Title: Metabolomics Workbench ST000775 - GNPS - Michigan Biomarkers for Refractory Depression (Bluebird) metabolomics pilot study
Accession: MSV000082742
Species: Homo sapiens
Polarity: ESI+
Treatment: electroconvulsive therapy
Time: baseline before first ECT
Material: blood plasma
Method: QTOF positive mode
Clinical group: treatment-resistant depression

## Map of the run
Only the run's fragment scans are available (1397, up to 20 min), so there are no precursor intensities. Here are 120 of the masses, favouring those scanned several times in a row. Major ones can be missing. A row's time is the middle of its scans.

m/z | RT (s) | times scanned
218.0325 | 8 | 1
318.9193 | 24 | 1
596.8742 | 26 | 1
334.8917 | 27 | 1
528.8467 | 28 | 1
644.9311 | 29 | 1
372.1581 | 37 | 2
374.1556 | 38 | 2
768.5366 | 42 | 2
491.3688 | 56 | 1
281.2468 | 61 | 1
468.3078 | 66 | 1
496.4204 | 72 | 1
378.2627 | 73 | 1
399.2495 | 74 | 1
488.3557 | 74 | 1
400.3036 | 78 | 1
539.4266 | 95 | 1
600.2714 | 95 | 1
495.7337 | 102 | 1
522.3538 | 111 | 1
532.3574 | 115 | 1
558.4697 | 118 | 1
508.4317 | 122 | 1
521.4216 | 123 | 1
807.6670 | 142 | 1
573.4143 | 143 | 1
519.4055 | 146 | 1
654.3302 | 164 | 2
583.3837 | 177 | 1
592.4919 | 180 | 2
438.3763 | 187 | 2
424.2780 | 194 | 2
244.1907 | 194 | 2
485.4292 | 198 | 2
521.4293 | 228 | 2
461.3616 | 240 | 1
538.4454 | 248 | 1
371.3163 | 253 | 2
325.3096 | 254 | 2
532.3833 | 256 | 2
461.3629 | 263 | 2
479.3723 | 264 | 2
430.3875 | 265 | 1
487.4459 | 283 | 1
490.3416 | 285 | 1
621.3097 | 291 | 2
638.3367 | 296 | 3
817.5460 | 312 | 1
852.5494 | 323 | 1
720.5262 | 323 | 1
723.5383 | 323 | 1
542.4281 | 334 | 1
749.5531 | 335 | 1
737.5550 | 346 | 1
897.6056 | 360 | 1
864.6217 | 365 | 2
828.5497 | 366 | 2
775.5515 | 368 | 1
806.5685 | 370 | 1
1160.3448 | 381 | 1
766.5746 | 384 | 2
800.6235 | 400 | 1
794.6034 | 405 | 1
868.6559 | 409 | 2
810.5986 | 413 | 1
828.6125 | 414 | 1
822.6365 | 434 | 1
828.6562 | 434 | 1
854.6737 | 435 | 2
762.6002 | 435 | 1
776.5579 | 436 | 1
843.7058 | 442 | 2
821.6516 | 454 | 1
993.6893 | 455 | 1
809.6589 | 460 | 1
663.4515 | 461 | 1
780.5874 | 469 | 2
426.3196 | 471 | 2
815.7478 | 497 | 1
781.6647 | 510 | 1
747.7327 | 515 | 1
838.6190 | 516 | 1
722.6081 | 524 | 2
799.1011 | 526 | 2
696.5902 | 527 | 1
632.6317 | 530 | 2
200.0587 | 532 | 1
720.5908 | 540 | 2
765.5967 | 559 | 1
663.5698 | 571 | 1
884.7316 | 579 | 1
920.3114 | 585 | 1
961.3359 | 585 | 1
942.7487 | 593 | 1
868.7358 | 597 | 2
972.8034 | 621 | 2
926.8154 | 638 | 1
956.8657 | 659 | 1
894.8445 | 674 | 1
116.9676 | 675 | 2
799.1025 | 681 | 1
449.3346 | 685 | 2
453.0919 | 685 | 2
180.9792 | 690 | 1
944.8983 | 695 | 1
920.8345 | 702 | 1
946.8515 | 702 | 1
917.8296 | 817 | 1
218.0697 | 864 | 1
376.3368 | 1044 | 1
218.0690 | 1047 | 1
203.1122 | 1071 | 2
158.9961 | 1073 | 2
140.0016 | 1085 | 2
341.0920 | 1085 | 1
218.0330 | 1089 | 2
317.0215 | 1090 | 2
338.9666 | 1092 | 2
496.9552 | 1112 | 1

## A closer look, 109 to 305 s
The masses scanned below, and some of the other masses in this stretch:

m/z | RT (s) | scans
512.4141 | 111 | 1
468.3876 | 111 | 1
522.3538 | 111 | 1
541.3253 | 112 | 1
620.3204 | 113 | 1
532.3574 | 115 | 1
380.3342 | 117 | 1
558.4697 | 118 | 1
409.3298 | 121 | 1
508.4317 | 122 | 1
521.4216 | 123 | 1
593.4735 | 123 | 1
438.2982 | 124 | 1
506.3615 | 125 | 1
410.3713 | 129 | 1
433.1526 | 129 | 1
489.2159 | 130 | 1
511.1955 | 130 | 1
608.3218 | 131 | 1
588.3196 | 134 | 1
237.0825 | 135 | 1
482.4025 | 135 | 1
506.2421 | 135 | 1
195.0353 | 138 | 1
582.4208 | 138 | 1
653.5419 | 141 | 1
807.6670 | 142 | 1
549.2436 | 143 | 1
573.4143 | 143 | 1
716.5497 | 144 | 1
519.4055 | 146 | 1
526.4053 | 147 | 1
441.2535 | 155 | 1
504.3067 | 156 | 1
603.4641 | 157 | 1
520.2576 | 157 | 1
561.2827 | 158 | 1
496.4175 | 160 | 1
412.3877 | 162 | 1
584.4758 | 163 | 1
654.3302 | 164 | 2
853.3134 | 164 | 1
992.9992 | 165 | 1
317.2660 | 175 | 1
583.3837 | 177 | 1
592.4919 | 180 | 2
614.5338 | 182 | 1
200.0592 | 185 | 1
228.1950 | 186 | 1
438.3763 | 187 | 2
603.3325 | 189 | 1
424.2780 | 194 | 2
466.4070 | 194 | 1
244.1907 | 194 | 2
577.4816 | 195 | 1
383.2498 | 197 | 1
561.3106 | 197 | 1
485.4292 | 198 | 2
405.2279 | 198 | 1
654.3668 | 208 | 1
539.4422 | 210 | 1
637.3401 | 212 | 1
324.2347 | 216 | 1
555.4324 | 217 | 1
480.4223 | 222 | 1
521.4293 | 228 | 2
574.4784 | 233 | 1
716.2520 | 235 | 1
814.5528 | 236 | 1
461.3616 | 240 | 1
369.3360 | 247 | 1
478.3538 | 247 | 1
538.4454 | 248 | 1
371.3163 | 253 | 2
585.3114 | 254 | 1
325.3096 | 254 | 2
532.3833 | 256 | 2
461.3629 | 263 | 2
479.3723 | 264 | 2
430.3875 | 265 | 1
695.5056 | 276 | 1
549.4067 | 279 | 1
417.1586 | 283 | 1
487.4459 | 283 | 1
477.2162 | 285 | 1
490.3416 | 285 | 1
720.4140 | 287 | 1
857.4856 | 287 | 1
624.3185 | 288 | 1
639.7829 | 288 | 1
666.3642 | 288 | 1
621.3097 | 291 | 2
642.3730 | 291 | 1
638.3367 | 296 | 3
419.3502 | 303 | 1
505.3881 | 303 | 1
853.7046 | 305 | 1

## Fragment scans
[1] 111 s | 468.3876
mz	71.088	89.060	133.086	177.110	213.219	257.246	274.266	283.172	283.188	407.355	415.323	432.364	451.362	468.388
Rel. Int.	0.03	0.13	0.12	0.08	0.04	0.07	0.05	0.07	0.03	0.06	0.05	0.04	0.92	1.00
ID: Likely formula C24H50O7 ([M+NH4]+, ion C24H54NO7+). This scan alone may not settle the call. (p = 0.91).
Ranked candidates for C24H50O7 [M+NH4]+:
Hexaethylene glycol monododecyl ether, CCCCCCCCCCCCOCCOCCOCCOCCOCCOCCO: 41%
CCCCCCCCCCC(C)OCCOCCOCCOCCOCCOCCO (in silico): 4%
CCCCCCCC(CCCC)OCCOCCOCCOCCOCCOCCO: 3%
something else: 52%
Fragment ions:
451.362 = C24H51O7+ (NH3 lost)
468.388 = precursor

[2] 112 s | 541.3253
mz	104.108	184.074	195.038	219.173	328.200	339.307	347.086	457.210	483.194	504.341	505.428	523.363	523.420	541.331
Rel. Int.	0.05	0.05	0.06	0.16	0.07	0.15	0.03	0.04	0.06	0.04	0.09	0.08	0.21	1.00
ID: Small ions: 104.108 C5H14NO+. Commonly read as 104.108 (choline), though other structures fit. No formula scored well. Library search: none.

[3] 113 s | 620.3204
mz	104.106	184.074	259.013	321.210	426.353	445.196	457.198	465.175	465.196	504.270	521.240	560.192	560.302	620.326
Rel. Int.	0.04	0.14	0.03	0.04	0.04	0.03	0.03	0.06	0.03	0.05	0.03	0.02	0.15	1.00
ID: Losses from the precursor: C2H4O2 to 560.302. Small ions: 104.106 C5H14NO+. Commonly read as 104.106 (choline), though other structures fit. No formula scored well. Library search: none.

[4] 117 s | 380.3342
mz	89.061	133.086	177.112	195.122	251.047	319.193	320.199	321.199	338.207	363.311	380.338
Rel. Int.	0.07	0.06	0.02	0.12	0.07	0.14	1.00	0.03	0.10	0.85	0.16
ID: Composition C20H46NO5+; not identified further. Much of the strong signal is not assigned to this ion.

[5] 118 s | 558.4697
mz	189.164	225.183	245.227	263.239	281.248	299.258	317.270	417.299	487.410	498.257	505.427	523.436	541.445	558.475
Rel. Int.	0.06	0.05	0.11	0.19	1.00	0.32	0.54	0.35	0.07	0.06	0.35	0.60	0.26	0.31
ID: Best ion formula, uncertain: C32H64NO6+. (p = 0.89).
Fragment ions:
189.164 = C14H21+
245.227 = C18H29+
263.239 = C18H31O+
281.248 = C18H33O2+
299.258 = C18H35O3+
317.270 = C18H37O4+
505.427 = C32H57O4+ (2 H2O + NH3 lost)
523.436 = C32H59O5+ (H2O + NH3 lost)
541.445 = C32H61O6+ (NH3 lost)
558.475 = precursor

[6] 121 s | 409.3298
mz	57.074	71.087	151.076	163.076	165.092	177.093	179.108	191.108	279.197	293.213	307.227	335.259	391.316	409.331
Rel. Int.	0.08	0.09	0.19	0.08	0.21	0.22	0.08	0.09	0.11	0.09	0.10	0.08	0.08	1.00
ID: No formula scored well. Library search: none.

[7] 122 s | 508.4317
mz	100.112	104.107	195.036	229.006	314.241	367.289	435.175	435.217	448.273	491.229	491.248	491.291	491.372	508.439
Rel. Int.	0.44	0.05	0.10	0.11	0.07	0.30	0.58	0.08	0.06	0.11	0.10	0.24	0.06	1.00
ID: Small ions: 104.107 C5H14NO+, 100.112 C6H14N+. No formula scored well. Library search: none.

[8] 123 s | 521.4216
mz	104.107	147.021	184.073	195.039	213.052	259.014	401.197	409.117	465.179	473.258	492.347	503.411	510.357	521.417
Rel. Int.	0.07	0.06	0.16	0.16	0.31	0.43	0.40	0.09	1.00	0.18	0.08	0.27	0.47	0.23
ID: Losses from the precursor: H2O to 503.411. Small ions: 104.107 C5H14NO+. No formula scored well. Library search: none.

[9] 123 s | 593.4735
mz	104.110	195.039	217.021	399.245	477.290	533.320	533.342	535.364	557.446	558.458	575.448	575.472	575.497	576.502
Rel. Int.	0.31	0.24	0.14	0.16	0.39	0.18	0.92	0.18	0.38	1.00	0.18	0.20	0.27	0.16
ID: Composition C36H65O6+; not identified further. This scan alone may not settle the call.

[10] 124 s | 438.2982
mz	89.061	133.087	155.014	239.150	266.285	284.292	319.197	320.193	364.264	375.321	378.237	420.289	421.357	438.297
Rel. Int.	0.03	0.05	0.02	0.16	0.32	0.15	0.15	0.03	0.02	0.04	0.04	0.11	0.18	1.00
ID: Composition C21H45NO6P+; not identified further. This scan alone may not settle the call.

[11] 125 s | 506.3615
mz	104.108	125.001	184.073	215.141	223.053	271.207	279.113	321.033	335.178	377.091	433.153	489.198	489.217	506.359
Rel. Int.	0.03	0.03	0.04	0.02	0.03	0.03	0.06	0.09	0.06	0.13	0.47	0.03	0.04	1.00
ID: Best ion formula, uncertain: C26H53NO6P+.

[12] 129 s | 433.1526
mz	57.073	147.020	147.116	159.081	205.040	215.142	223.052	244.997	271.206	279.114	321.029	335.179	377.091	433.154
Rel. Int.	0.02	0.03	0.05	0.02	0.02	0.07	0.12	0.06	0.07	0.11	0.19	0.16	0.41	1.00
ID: Losses from the precursor: C4H8 to 377.091, H3PO4 to 335.179. Small ions: 147.116 C11H15+. Candidate ion formulas, none certain: C24H27NaO4P+ 0.11. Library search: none.

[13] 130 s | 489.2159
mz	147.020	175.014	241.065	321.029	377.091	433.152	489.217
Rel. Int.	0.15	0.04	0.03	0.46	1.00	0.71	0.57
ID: Best ion formula, uncertain: C23H39O7P2+. This ion alone may not settle the call. (p = 0.67).
Fragment ions:
147.020 = C5H8O3P+
321.029 = C11H15O7P2+ (C12H24 lost)
377.091 = C15H23O7P2+ (C8H16 lost)
433.152 = C19H31O7P2+ (C4H8 lost)
489.217 = precursor

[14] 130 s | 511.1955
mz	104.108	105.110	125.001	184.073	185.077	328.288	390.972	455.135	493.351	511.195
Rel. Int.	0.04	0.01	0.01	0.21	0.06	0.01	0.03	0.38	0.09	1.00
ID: Losses from the precursor: C4H8 to 455.135. Small ions: 104.108 C5H14NO+. No formula scored well. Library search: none.

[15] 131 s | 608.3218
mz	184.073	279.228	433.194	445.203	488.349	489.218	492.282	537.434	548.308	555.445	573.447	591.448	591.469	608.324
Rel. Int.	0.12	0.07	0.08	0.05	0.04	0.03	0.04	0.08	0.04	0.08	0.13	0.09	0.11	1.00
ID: No formula scored well. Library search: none.

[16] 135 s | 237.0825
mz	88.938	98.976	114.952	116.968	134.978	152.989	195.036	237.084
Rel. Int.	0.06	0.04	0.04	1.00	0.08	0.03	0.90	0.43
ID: Reads as inorganic or metal-containing ion. (p = 0.93)

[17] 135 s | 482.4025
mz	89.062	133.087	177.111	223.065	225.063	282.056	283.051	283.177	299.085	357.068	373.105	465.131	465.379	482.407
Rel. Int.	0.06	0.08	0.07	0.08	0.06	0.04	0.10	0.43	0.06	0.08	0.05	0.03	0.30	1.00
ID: Losses from the precursor: NH3 to 465.379. Small ions: 133.087 C6H13O3+. Commonly read as 133.087 (polyethylene glycol unit), though other structures fit. No formula scored well. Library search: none.

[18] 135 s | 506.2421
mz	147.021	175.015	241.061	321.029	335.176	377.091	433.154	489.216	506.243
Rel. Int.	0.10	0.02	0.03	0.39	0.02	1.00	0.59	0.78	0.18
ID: Likely formula C23H38O7P2 ([M+NH4]+, ion C23H42NO7P2+). (p = 0.81).
Ranked candidates for C23H38O7P2 [M+NH4]+:
CC(C)(C)c1cc(C(C)(C)C)c(OP2OCC3(CO2)COP(=O)(O)OC3)c(C(C)(C)C)c1 (in silico): 18%
something else: 82%
Fragment ions:
147.021 = C5H8O3P+
321.029 = C11H15O7P2+ (C12H27N lost)
377.091 = C15H23O7P2+ (C8H19N lost)
433.154 = C19H31O7P2+ (C4H11N lost)
489.216 = C23H39O7P2+ (NH3 lost)
506.243 = precursor

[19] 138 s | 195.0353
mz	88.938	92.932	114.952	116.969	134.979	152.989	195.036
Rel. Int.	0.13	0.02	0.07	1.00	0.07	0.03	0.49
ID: Reads as inorganic or metal-containing ion. (p = 0.80)

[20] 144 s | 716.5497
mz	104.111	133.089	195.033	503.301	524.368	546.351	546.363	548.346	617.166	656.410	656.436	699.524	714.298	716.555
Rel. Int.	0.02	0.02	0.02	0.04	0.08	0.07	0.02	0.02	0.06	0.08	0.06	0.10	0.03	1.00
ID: Losses from the precursor: NH3 to 699.524. No formula scored well. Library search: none.

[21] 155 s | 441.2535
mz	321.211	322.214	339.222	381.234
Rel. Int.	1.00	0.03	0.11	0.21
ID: Losses from the precursor: C2H4O2 to 381.234. Candidate ion formulas, none certain: C20H43O6P2+ 0.10. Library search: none.

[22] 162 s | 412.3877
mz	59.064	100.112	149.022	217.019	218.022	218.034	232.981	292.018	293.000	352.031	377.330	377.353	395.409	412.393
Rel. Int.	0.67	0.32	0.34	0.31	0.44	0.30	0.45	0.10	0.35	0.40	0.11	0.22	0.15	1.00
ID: Losses from the precursor: H2O + NH3 to 377.353. Small ions: 100.112 C6H14N+. No formula scored well. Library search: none.

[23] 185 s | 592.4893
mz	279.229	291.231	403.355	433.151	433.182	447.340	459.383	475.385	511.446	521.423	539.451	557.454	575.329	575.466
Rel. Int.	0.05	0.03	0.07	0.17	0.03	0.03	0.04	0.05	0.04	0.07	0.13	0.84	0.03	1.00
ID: Losses from the precursor: NH3 to 575.466, H2O + NH3 to 557.454. No formula scored well. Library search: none.

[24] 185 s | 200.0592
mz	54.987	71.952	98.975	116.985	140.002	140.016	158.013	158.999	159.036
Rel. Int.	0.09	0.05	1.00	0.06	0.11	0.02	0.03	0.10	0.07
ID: Reads as calcium adduct ion (CaC7H14NO3+). (p = 0.58)

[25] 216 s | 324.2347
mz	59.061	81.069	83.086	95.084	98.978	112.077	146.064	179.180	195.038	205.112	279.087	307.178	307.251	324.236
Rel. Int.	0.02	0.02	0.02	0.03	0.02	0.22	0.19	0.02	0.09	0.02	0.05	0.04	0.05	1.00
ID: Small ions: 112.077 C6H10NO+, 83.086 C6H11+, 59.061 C2H7N2+. No formula scored well. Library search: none.

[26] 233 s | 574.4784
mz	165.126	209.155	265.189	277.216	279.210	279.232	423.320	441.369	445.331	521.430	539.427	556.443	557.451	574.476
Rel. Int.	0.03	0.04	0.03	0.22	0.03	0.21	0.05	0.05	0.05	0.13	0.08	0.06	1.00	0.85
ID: Candidate ion formulas, none certain: C31H64N3O6+ 0.27. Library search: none.

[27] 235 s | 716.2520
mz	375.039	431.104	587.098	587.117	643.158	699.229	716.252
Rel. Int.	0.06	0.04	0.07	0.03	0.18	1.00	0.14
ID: Losses from the precursor: NH3 to 699.229. No formula scored well. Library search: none.

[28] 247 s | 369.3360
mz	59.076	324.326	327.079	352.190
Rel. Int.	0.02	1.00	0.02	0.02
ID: Best ion formula, uncertain: C23H45O3+. This ion alone may not settle the call.

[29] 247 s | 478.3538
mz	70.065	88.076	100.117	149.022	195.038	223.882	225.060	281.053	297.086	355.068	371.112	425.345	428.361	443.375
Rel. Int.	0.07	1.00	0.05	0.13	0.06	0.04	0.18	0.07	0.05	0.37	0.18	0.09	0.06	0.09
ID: Small ions: 88.076 C4H10NO+, 70.065 C4H8N+. No formula scored well. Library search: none.

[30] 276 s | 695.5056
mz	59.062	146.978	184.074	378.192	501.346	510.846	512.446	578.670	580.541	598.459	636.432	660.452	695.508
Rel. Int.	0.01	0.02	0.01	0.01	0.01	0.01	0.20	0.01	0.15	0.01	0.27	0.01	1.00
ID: Composition C37H73N2NaO6P+; not identified further. This scan alone may not settle the call.

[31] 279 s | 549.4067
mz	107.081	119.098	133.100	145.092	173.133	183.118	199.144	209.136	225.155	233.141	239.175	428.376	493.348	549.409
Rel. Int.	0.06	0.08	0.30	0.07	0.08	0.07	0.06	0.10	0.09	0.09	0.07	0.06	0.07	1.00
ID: Losses from the precursor: C4H8 to 493.348. Small ions: 173.133 C13H17+, 107.081 C3H11N2O2+. No formula scored well. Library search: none.

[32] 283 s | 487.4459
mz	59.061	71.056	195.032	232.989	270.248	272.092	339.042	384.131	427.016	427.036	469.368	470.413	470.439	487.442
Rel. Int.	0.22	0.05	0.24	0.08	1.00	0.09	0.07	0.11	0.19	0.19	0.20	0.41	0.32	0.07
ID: Best ion formula, uncertain: C28H59N2O4+. This ion alone may not settle the call.

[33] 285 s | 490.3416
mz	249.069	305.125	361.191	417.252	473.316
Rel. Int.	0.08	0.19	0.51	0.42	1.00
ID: Best ion formula, uncertain: C29H49NO3P+. This scan alone may not settle the call.

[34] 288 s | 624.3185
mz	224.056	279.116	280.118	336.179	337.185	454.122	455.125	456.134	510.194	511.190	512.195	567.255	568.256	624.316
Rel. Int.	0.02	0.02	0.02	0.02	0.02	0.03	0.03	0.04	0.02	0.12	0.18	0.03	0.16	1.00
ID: Candidate ion formulas, none certain: C32H50NO9S+ 0.16. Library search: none.

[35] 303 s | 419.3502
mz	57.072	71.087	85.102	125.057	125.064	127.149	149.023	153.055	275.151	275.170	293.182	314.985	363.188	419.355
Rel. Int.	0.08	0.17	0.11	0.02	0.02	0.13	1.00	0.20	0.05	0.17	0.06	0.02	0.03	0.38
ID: Composition C27H47O3+; not identified further. May be an in-source fragment.

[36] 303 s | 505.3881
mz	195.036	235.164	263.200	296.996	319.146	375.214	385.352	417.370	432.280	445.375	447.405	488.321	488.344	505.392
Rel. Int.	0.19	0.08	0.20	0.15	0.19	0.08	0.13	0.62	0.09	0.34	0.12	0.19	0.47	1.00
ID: Best ion formula, uncertain: C31H53O5+.

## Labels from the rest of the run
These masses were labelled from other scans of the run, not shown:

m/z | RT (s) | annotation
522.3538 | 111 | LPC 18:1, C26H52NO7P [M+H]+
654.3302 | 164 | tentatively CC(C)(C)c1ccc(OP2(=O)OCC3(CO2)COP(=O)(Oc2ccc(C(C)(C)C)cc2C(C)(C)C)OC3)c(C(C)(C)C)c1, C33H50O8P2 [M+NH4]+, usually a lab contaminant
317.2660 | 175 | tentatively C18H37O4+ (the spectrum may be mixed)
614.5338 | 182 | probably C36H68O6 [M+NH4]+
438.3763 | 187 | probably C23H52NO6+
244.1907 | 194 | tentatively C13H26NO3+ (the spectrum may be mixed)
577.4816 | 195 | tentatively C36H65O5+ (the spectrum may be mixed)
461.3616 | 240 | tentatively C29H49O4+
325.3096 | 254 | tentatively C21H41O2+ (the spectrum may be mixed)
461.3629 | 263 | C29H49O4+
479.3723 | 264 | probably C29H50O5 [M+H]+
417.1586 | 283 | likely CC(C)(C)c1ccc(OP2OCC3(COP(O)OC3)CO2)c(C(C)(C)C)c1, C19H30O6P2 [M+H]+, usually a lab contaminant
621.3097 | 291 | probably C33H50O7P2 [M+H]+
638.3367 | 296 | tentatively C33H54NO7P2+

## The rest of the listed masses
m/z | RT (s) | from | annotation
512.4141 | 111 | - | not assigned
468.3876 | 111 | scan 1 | probably C24H50O7 [M+NH4]+
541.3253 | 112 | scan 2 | not assigned
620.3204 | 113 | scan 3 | not assigned
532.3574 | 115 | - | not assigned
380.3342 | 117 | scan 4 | probably C20H46NO5+ (the spectrum may be mixed)
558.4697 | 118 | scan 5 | tentatively C32H64NO6+
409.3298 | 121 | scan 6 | not assigned
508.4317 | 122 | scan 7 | not assigned
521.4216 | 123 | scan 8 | not assigned
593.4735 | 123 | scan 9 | probably C36H65O6+
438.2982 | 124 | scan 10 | probably C21H45NO6P+
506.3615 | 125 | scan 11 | tentatively C26H53NO6P+
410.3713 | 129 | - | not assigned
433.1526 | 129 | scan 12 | not assigned
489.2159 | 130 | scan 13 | tentatively C23H39O7P2+
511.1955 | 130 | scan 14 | not assigned
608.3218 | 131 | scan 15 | not assigned
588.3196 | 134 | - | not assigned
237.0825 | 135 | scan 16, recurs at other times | probably an inorganic or metal-containing ion (perhaps background, or a peak's tail)
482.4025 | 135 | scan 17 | not assigned
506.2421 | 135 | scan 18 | probably C23H38O7P2 [M+NH4]+
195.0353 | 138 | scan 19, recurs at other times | probably an inorganic or metal-containing ion (perhaps background, or a peak's tail)
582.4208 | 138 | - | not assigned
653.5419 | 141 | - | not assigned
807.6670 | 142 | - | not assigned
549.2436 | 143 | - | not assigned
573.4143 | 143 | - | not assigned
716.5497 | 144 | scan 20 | not assigned
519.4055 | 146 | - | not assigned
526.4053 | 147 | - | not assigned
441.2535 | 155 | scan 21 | not assigned
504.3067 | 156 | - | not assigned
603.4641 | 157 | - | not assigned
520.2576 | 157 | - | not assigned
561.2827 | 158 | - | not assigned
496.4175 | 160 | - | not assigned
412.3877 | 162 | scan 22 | not assigned
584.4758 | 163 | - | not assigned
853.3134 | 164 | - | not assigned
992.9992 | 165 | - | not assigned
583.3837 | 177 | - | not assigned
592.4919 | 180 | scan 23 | not assigned
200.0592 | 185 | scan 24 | probably a calcium adduct ion
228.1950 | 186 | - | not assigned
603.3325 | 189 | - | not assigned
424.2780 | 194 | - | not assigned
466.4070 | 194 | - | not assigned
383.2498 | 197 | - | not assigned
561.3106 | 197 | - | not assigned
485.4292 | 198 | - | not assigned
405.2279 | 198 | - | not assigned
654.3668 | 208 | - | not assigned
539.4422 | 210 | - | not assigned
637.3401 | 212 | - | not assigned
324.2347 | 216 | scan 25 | not assigned
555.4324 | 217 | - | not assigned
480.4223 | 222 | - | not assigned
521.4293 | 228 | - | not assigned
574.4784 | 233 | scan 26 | not assigned
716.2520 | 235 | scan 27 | not assigned
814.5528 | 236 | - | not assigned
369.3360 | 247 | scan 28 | tentatively C23H45O3+
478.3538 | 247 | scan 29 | not assigned
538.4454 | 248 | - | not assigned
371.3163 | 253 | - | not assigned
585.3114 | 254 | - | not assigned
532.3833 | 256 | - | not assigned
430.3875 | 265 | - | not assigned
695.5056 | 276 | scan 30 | probably C37H73N2NaO6P+
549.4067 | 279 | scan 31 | not assigned
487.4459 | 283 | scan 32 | tentatively C28H59N2O4+
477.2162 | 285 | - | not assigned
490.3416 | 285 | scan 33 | tentatively C29H49NO3P+
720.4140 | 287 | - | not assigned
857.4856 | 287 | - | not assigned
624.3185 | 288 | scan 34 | not assigned
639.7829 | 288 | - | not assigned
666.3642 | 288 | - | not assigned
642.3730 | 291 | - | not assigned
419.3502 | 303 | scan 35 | probably C27H47O3+
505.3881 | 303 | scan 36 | tentatively C31H53O5+
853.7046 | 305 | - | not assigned